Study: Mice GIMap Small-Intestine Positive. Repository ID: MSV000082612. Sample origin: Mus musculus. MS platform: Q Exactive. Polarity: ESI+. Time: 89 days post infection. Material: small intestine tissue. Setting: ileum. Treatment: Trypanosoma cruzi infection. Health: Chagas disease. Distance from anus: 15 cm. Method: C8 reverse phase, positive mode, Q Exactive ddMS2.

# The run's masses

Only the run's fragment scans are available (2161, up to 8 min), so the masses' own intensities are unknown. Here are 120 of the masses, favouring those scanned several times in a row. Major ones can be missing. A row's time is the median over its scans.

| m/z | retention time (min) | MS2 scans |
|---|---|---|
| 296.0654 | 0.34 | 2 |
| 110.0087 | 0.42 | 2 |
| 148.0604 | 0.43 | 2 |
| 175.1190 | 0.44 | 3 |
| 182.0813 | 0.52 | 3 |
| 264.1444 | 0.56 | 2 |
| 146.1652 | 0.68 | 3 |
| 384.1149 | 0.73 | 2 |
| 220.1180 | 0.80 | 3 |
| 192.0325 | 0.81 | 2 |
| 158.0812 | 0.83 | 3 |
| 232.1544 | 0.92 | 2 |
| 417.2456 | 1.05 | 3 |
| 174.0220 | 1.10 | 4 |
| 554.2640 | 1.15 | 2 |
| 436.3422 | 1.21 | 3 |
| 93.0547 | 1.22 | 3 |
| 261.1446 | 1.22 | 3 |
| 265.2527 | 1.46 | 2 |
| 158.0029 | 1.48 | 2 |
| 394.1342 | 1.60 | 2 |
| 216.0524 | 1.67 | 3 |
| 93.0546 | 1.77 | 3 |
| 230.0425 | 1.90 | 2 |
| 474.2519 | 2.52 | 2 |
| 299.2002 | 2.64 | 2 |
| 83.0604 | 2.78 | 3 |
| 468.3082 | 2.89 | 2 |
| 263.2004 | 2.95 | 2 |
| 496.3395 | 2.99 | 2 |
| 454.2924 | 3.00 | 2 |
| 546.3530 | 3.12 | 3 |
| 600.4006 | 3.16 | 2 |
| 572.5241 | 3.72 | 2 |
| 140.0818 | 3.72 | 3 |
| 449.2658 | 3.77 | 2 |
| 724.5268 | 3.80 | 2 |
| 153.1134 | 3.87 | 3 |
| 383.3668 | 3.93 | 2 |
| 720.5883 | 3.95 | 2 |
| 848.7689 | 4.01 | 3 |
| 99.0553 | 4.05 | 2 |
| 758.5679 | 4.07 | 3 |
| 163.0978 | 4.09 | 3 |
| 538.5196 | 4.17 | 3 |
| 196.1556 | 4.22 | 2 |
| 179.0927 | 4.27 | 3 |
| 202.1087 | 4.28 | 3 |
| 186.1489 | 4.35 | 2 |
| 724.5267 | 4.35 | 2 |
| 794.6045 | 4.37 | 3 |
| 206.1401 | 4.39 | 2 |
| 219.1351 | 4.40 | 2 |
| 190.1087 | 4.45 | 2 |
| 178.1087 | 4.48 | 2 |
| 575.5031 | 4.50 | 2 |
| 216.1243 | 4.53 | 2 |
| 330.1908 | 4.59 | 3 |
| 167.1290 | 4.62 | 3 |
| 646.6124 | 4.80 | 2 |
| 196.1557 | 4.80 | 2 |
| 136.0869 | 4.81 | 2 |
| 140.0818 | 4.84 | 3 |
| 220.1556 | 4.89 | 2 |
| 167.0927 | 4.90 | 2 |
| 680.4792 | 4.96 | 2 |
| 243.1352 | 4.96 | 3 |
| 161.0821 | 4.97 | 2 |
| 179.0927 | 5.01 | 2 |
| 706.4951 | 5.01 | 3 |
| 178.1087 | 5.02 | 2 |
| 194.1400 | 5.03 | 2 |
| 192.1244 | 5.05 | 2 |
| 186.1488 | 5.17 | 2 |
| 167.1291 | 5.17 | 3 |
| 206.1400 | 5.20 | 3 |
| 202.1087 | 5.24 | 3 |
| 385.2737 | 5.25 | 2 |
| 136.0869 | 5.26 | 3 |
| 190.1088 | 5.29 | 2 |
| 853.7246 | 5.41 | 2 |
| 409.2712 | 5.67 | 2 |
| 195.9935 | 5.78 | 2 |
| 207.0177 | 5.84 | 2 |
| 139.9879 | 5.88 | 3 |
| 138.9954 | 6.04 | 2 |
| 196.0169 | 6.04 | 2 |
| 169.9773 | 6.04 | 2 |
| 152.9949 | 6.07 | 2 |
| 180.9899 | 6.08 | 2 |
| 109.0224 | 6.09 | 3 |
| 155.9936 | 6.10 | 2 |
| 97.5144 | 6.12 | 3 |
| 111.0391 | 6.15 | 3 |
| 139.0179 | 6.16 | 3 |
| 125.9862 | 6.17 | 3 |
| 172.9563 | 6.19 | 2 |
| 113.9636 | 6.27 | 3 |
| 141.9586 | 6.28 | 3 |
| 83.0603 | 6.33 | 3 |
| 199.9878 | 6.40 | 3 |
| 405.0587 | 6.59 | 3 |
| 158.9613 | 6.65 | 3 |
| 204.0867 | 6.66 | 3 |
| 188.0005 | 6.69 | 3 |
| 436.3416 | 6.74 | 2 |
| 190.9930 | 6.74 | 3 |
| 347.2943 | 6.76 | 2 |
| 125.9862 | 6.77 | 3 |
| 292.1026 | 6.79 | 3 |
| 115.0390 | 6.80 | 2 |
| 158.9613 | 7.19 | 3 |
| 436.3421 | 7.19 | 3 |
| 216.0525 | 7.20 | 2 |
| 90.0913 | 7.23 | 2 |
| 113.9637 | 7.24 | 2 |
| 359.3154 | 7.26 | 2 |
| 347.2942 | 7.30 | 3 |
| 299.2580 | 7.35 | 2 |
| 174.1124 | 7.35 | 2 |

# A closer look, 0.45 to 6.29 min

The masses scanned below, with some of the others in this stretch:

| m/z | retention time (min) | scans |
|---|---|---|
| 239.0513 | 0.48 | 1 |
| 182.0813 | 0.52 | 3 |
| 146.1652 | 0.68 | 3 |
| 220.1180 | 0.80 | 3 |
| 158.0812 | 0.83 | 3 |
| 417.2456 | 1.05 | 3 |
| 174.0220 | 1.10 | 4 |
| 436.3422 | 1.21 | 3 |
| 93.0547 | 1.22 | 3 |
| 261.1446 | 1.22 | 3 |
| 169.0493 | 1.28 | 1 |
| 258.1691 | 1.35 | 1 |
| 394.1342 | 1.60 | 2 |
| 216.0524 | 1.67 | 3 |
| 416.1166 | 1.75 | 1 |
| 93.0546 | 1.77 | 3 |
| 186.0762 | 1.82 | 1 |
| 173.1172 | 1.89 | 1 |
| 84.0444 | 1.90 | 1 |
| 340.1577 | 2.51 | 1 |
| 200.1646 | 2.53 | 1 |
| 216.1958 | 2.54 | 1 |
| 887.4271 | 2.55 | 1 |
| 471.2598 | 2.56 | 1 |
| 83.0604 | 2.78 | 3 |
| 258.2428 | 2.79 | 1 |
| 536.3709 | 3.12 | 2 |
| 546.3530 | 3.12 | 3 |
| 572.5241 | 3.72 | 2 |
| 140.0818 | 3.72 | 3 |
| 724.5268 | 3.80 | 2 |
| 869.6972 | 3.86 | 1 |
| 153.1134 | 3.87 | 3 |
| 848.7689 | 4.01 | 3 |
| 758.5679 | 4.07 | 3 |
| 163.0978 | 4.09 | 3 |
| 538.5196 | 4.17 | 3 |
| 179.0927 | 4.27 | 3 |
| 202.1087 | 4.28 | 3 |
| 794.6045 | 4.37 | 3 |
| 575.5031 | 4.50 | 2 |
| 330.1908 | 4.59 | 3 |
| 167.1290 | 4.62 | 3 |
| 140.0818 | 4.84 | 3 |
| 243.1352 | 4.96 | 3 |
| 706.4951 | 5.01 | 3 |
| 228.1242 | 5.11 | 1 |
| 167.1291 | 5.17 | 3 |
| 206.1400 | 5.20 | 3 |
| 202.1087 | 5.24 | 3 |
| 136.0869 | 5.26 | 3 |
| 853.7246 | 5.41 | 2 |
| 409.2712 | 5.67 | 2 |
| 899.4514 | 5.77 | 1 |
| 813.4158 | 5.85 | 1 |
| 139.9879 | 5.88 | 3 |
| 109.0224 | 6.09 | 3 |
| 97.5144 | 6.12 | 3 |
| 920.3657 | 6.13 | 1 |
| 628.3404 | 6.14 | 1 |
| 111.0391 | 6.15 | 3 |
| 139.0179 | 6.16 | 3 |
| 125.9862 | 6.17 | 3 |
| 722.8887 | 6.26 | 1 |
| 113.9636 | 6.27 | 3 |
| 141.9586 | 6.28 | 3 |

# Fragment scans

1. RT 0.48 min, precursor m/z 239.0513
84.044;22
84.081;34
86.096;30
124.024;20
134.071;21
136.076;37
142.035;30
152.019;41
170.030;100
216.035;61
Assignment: No confident formula. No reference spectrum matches.

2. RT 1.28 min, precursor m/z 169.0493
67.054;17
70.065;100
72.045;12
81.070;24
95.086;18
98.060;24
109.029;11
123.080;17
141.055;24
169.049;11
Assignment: Mass differences fit CO to 141.055, C2H4O2 to 109.029. Low-mass fragments fit 141.055 C7H9O3+, 109.029 C6H5O2+, 81.070 C6H9+, 67.054 C5H7+. No confident formula. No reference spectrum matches.

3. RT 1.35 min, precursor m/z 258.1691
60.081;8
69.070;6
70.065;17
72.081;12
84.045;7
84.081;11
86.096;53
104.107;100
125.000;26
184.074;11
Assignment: Low-mass fragments fit 104.107 C5H14NO+, 86.096 C5H12N+, 84.081 C5H10N+, 84.045 C4H6NO+, 72.081 C4H10N+, 70.065 C4H8N+, 69.070 C5H9+, 60.081 C3H10N+. Tentative formulas, best first: C13H24NO4+ 0.29. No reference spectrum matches.

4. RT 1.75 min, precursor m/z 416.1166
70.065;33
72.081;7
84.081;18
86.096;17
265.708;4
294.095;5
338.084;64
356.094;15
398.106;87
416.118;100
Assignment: C15H23NNaO11+; most likely C15H23NO11 as [M+Na]+. No structure assigned.
Peaks:
70.065: C4H8N+
72.081: C4H10N+
84.081: C5H10N+
86.096: C5H12N+
294.095: C12H17NNaO6+
338.084: C13H17NNaO8+ (C2H6O3 lost)
398.106: C15H21NNaO10+ (H2O lost)
416.118: C15H23NNaO11+ (precursor)
Structure candidates for C15H23NO11 [M+Na]+, most likely first:
CC(=O)NC1C(O)CC(O)(C(=O)O)OC1C(OC(C)=O)C(O)COC(C)=O, p=11%
CC(=O)NC1C(O)CC(O)(C(=O)O)OC1C(O)C(COC(C)=O)OC(C)=O, p=8%
CC(=O)NC(C(O)CC(=O)C(=O)O)C(O)C(OC(C)=O)C(O)COC(C)=O, p=7%
none of these, p=74%

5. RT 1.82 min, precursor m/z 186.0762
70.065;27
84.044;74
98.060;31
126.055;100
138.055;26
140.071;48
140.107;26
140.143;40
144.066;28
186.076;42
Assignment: The ion is C8H12NO4+.
Peaks:
70.065: C4H8N+
84.044: C4H6NO+
98.060: C5H8NO+ (C3H4O3 lost)
126.055: C6H8NO2+ (C2H4O2 lost)
138.055: C7H8NO2+ (CH4O2 lost)
140.071: C7H10NO2+ (CH2O2 lost)
144.066: C6H10NO3+ (C2H2O lost)
186.076: C8H12NO4+ (precursor)
Structure candidates, most likely first:
CC(=O)NC1C2OCC(O2)C(O)C1O as [M+H-H2O]+, p=8%
N-Acetyl-D-Mannosamine, CC(=O)NC(C=O)C(O)C(O)C(O)CO as [M+H-2H2O]+, p=3%
none of these, p=89%

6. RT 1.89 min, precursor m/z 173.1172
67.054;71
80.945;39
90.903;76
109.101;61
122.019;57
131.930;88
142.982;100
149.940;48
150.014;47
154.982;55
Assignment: Mass differences fit CH2O2 + H2O to 109.101. Low-mass fragments fit 109.101 C8H13+, 67.054 C5H7+. No confident formula. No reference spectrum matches.

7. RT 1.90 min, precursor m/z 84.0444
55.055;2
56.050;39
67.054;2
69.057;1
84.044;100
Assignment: The ion is C4H6NO+. May be an in-source fragment.
Peaks:
56.050: C3H6N+ (CO lost)
84.044: C4H6NO+ (precursor)

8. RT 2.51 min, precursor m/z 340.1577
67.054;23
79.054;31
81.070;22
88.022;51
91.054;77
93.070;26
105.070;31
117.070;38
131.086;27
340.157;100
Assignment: The ion is C17H26NO4S+.
Peaks:
67.054: C5H7+
79.054: C6H7+
81.070: C6H9+
88.022: C3H6NS+
91.054: C7H7+
93.070: C7H9+
105.070: C8H9+
117.070: C9H9+
131.086: C10H11+
340.157: C17H26NO4S+ (precursor)

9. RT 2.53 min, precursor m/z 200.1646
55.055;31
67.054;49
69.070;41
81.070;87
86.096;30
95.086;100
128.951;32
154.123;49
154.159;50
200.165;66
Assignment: Best ion formula, uncertain: C11H22NO2+.
Peaks:
55.055: C4H7+
67.054: C5H7+
69.070: C5H9+
81.070: C6H9+
86.096: C5H12N+
95.086: C7H11+
154.123: C9H16NO+ (C2H6O lost)
154.159: C10H20N+ (CH2O2 lost)
200.165: C11H22NO2+ (precursor)

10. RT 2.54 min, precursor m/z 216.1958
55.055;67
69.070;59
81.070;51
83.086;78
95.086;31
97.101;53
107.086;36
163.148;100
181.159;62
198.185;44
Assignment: The ion is C12H26NO2+. Class: Fatty Acyls.
Peaks:
55.055: C4H7+
69.070: C5H9+
81.070: C6H9+
83.086: C6H11+
95.086: C7H11+
97.101: C7H13+
107.086: C8H11+
163.148: C12H19+ (2 H2O + NH3 lost)
181.159: C12H21O+ (H2O + NH3 lost)
198.185: C12H24NO+ (H2O lost)

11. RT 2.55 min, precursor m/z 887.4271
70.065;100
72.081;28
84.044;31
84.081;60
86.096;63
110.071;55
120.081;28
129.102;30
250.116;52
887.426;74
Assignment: Low-mass fragments fit 129.102 C6H13N2O+, 120.081 C8H10N+, 110.071 C5H8N3+, 86.096 C5H12N+, 84.081 C5H10N+, 84.044 C4H6NO+, 72.081 C4H10N+, 70.065 C4H8N+. No confident formula. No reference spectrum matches.

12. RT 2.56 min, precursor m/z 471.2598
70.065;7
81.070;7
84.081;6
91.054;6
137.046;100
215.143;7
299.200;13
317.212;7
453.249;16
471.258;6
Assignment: Mass differences fit H2O to 453.249. Tentative formulas, best first: C25H35N4O5+ 0.75. Top candidate: [M+H]+ of C25H34N4O5. Under C25H35N4O5+: assigned product ions: 453.249 C25H33N4O4+, 317.212 C20H29O3+, 299.200 C20H27O2+, 215.143 C15H19O+, 137.046 C5H5N4O+, 91.054 C7H7+, 84.081 C5H10N+, 81.070 C6H9+, 70.065 C4H8N+. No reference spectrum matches.

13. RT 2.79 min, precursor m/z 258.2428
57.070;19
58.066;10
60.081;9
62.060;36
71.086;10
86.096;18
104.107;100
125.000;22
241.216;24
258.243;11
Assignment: [M+H]+ of C15H31NO2; a weak lead is NAE 13:0, CCCCCCCCCCCCC(=O)NCCO or something close to it.
Peaks:
57.070: C4H9+
58.066: C3H8N+
60.081: C3H10N+
62.060: C2H8NO+
71.086: C5H11+
86.096: C5H12N+
104.107: C5H14NO+
241.216: C15H29O2+ (NH3 lost)
258.243: C15H32NO2+ (precursor)

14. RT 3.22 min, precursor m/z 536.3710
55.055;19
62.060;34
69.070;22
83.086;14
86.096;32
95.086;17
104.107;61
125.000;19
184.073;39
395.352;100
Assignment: The ion is C27H55NO7P+. Class: Glycerophospholipids.
Peaks:
55.055: C4H7+
62.060: C2H8NO+
69.070: C5H9+
83.086: C6H11+
86.096: C5H12N+
95.086: C7H11+
104.107: C5H14NO+
125.000: C2H6O4P+
184.073: C5H15NO4P+
395.352: C25H47O3+

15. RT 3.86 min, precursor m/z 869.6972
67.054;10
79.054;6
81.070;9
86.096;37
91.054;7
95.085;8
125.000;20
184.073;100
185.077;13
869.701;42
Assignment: Low-mass fragments fit 95.085 C7H11+, 91.054 C7H7+, 86.096 C5H12N+, 81.070 C6H9+, 79.054 C6H7+, 67.054 C5H7+. No confident formula. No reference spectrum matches.

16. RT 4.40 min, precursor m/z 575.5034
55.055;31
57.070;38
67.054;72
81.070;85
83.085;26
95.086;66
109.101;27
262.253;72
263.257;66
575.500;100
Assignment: Low-mass fragments fit 109.101 C8H13+, 95.086 C7H11+, 83.085 C6H11+, 81.070 C6H9+, 67.054 C5H7+, 57.070 C4H9+, 55.055 C4H7+. No confident formula. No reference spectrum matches.

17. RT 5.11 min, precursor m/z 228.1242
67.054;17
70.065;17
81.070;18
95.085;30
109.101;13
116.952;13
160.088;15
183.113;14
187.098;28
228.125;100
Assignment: Best ion formula, uncertain: C12H14N5+.
Peaks:
67.054: C5H7+
70.065: C4H8N+
81.070: C6H9+
95.085: C7H11+
160.088: C9H10N3+ (C3H4N2 lost)
187.098: C10H11N4+ (C2H3N lost)
228.125: C12H14N5+ (precursor)

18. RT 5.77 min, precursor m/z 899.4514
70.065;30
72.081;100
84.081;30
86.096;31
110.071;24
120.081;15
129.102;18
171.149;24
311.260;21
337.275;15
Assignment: Low-mass fragments fit 171.149 C9H19N2O+, 129.102 C6H13N2O+, 120.081 C8H10N+, 110.071 C5H8N3+, 86.096 C5H12N+, 84.081 C5H10N+, 72.081 C4H10N+, 70.065 C4H8N+. No confident formula. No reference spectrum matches.

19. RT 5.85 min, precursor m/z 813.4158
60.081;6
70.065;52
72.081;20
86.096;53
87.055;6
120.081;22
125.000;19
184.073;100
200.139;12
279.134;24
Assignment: Low-mass fragments fit 120.081 C8H10N+, 87.055 C3H7N2O+, 86.096 C5H12N+, 72.081 C4H10N+, 70.065 C4H8N+, 60.081 C3H10N+. No confident formula. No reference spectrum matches.

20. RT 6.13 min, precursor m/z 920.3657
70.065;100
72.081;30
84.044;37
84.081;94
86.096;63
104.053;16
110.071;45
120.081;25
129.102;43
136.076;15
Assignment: Low-mass fragments fit 136.076 C8H10NO+, 129.102 C6H13N2O+, 120.081 C8H10N+, 110.071 C5H8N3+, 86.096 C5H12N+, 84.081 C5H10N+, 84.044 C4H6NO+, 72.081 C4H10N+, 70.065 C4H8N+. No confident formula. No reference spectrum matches.

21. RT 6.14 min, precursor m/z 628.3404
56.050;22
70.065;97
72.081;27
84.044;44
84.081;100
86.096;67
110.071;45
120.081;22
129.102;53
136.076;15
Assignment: Low-mass fragments fit 136.076 C8H10NO+, 129.102 C6H13N2O+, 120.081 C8H10N+, 110.071 C5H8N3+, 86.096 C5H12N+, 84.081 C5H10N+, 84.044 C4H6NO+, 72.081 C4H10N+, 70.065 C4H8N+, 56.050 C3H6N+. No confident formula. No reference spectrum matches.

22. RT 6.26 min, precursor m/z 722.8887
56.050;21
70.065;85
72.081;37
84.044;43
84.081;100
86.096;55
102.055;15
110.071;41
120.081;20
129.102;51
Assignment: Low-mass fragments fit 129.102 C6H13N2O+, 120.081 C8H10N+, 110.071 C5H8N3+, 102.055 C4H8NO2+, 86.096 C5H12N+, 84.081 C5H10N+, 84.044 C4H6NO+, 72.081 C4H10N+, 70.065 C4H8N+, 56.050 C3H6N+. No confident formula. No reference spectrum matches.

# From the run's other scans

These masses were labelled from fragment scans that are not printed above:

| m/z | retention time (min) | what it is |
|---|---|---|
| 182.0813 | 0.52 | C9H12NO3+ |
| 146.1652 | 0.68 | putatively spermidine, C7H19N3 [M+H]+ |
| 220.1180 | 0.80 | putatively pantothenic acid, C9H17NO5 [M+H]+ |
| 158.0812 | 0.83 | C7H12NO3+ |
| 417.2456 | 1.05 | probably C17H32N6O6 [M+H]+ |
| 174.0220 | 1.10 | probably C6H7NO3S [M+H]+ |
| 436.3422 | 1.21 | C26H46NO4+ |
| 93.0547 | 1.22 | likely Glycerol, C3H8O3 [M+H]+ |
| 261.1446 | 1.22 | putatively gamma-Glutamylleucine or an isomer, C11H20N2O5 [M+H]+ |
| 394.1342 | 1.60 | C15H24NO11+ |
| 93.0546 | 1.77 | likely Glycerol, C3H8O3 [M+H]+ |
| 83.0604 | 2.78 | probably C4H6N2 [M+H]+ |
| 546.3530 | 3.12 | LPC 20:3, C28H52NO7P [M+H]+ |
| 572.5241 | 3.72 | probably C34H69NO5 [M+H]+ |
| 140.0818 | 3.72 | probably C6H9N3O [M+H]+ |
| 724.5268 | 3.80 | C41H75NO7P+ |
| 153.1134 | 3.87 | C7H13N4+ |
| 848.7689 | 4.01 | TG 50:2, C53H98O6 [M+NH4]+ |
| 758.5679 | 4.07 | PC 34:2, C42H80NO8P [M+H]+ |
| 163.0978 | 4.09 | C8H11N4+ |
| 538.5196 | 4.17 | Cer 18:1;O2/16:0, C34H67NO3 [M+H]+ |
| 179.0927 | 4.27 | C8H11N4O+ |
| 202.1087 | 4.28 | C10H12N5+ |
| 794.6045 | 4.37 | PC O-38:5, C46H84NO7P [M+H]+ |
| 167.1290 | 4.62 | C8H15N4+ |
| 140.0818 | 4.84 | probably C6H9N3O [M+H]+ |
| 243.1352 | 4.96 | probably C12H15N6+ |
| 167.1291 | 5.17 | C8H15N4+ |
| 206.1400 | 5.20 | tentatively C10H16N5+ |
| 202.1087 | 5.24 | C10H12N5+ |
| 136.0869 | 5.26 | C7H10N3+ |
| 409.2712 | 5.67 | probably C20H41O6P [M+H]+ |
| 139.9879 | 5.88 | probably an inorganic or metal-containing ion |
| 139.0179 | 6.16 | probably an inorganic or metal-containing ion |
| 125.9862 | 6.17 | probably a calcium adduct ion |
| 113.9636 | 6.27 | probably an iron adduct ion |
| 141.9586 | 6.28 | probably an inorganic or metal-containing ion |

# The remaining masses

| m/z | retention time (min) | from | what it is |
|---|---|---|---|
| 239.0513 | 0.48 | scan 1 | unknown |
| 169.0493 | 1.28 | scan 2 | unknown |
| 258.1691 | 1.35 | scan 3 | unknown |
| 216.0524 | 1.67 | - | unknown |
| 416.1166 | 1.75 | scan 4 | probably C15H23NO11 [M+Na]+ |
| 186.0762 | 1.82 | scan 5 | C8H12NO4+ |
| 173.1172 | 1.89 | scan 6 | unknown |
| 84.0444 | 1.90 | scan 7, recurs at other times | C4H6NO+ (perhaps background, or a peak's tail) |
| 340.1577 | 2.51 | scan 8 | C17H26NO4S+ |
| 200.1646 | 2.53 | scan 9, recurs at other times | tentatively C11H22NO2+ (perhaps background, or a peak's tail) |
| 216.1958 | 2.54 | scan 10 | C12H26NO2+ |
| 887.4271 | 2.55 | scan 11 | unknown |
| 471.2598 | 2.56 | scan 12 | unknown |
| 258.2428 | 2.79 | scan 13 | tentatively NAE 13:0 or an isomer, C15H31NO2 [M+H]+ |
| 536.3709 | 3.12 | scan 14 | C27H55NO7P+ |
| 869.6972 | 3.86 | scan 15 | unknown |
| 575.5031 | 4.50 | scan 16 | unknown |
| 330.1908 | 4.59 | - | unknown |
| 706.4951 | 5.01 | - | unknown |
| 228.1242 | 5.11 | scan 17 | tentatively C12H14N5+ |
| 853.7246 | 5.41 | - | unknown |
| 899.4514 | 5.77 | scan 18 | unknown |
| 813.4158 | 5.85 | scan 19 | unknown |
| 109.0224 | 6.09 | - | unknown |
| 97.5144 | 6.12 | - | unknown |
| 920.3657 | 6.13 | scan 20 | unknown |
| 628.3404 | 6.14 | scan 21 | unknown |
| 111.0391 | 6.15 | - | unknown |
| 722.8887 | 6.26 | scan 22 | unknown |